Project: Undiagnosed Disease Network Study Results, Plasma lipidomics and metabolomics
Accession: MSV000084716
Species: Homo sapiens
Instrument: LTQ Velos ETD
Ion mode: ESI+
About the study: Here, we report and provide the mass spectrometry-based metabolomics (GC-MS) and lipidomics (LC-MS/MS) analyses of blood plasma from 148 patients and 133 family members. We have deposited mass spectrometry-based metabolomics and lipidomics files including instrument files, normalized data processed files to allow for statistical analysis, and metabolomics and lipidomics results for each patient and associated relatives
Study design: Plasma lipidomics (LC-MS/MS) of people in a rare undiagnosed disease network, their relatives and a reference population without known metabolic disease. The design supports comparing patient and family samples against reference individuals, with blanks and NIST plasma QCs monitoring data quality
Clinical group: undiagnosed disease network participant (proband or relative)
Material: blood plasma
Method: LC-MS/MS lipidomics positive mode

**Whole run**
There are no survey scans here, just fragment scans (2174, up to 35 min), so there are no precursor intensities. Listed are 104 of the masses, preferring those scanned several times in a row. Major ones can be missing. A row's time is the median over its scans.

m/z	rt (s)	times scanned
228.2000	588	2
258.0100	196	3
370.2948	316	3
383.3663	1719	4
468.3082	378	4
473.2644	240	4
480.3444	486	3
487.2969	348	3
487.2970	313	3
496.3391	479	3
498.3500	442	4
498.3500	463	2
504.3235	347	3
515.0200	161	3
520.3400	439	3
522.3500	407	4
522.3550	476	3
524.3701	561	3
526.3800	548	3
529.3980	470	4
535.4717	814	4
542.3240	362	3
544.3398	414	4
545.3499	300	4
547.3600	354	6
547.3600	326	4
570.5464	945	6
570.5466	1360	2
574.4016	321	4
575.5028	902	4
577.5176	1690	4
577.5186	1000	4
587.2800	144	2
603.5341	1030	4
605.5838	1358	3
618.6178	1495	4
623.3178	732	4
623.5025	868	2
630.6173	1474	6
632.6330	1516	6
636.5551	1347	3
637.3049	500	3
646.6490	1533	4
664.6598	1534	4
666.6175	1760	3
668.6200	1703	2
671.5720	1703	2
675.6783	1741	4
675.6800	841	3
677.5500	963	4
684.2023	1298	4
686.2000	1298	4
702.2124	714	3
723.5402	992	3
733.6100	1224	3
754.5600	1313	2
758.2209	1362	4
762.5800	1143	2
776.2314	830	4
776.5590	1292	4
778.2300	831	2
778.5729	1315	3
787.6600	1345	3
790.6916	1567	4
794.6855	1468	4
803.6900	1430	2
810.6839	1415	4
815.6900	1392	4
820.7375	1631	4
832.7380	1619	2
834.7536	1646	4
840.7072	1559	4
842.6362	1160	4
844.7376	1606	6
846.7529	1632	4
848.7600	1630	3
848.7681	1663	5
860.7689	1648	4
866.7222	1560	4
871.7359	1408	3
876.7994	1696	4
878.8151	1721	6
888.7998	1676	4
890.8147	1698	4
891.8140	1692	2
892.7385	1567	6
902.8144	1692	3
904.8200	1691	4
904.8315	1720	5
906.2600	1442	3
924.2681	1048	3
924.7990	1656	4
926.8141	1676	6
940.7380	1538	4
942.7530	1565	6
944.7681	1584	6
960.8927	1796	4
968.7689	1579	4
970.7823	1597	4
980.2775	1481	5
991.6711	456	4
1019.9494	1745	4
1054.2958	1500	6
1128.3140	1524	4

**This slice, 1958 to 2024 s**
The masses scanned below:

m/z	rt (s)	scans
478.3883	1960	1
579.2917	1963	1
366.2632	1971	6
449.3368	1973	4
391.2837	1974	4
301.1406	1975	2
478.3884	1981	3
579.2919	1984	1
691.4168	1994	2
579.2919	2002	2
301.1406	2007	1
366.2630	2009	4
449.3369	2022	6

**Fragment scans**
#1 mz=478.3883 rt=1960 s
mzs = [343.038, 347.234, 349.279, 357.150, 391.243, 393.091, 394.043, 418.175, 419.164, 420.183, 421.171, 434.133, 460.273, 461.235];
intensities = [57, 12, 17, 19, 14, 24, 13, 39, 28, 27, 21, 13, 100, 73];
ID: Ion formula probably C29H52NO4+. This scan alone may not settle the call. Some main peaks are unassigned, so the spectrum may be mixed.

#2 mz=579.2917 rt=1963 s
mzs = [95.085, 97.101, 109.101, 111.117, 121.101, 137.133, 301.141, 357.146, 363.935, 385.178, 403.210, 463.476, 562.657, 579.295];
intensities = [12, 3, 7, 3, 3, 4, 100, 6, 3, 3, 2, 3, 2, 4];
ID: Ion formula probably C32H44NaO8+. Estimated probability 0.59.
Annotated peaks:
- 95.085 C7H11+
- 109.101 C8H13+
- 301.141 C16H22NaO4+
- 357.146 C22H22NaO3+
- 579.295 C32H44NaO8+ precursor

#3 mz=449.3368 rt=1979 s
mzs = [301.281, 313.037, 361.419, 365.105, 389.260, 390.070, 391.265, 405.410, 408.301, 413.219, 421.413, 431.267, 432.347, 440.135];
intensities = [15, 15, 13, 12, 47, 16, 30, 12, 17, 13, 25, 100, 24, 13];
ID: Ion formula probably C26H45N2O4+. This scan alone may not settle the call. Some main peaks are unassigned, so the spectrum may be mixed.

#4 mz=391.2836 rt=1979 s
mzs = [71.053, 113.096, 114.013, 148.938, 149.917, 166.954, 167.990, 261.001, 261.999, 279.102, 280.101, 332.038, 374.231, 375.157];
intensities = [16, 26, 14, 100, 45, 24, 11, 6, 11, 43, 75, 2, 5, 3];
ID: The ion is C24H39O4+. This scan alone may not settle the call. Some main peaks are unassigned, so the spectrum may be mixed.

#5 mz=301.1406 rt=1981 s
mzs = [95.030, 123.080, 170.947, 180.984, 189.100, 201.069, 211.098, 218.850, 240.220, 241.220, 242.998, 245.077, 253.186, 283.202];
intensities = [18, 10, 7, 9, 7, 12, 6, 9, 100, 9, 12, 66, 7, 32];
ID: Ion formula probably C16H22NaO4+. This scan alone may not settle the call. Some main peaks are unassigned, so the spectrum may be mixed.

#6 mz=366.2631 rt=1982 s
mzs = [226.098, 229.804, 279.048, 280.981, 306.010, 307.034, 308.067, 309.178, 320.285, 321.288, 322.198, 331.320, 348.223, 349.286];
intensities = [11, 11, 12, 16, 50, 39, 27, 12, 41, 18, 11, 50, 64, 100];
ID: Ion formula probably C21H36NO4+. Some main peaks are unassigned, so the spectrum may be mixed.

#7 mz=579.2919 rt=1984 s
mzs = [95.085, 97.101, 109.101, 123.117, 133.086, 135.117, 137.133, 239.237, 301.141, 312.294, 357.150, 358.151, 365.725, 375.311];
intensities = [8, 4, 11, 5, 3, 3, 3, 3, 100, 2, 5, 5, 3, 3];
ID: Ion formula probably C32H44NaO8+. Estimated probability 0.59.
Annotated peaks:
- 95.085 C7H11+
- 97.101 C7H13+
- 109.101 C8H13+
- 123.117 C9H15+
- 301.141 C16H22NaO4+

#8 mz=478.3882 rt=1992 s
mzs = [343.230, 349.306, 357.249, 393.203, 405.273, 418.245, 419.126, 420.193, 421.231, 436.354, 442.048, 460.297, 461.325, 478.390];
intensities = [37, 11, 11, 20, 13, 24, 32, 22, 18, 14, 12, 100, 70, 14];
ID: Ion formula probably C29H52NO4+. This scan alone may not settle the call. Some main peaks are unassigned, so the spectrum may be mixed.

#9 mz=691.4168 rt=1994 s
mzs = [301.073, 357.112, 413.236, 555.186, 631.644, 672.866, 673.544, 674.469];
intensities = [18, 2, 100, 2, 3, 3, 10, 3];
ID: Ion formula probably C40H60NaO8+. This scan alone may not settle the call.

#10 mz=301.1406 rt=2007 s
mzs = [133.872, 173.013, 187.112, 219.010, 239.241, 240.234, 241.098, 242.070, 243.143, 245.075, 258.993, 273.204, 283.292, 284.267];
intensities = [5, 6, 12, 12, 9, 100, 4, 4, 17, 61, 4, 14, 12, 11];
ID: Ion formula probably C16H22NaO4+. This scan alone may not settle the call. Some main peaks are unassigned, so the spectrum may be mixed.

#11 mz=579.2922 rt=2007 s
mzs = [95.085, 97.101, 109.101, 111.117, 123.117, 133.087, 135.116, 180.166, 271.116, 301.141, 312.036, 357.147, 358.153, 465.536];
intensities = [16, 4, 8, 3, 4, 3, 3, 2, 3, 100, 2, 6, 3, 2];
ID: Ion formula probably C32H44NaO8+. Estimated probability 0.59.
Annotated peaks:
- 95.085 C7H11+
- 109.101 C8H13+
- 301.141 C16H22NaO4+
- 357.147 C22H22NaO3+

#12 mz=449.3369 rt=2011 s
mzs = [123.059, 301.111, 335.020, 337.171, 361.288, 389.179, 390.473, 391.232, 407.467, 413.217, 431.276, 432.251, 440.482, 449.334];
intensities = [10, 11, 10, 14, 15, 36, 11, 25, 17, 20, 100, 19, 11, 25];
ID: Ion formula probably C26H45N2O4+. This scan alone may not settle the call. Some main peaks are unassigned, so the spectrum may be mixed.

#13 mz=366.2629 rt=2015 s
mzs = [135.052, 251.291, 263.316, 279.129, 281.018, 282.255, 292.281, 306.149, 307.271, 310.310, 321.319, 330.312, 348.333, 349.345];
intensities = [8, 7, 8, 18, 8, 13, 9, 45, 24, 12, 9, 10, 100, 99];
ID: Ion formula probably C21H36NO4+. This scan alone may not settle the call. Some main peaks are unassigned, so the spectrum may be mixed.

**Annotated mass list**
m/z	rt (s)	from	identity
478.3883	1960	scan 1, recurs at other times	tentatively C29H52NO4+ (the spectrum may be mixed) (perhaps background, or a peak's tail)
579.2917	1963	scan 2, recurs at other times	tentatively C32H44NaO8+ (perhaps background, or a peak's tail)
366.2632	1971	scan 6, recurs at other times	tentatively C21H36NO4+ (the spectrum may be mixed) (perhaps background, or a peak's tail)
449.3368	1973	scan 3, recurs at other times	tentatively C26H45N2O4+ (the spectrum may be mixed) (perhaps background, or a peak's tail)
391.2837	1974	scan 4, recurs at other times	probably C24H39O4+ (the spectrum may be mixed) (perhaps background, or a peak's tail)
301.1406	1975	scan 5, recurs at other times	tentatively C16H22NaO4+ (the spectrum may be mixed) (perhaps background, or a peak's tail)
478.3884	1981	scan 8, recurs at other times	tentatively C29H52NO4+ (the spectrum may be mixed) (perhaps background, or a peak's tail)
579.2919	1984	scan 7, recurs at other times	tentatively C32H44NaO8+ (perhaps background, or a peak's tail)
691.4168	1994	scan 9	tentatively C40H60NaO8+
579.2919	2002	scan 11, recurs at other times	tentatively C32H44NaO8+ (perhaps background, or a peak's tail)
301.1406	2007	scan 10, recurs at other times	tentatively C16H22NaO4+ (the spectrum may be mixed) (perhaps background, or a peak's tail)
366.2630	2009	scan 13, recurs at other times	tentatively C21H36NO4+ (the spectrum may be mixed) (perhaps background, or a peak's tail)
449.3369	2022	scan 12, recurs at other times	tentatively C26H45N2O4+ (the spectrum may be mixed) (perhaps background, or a peak's tail)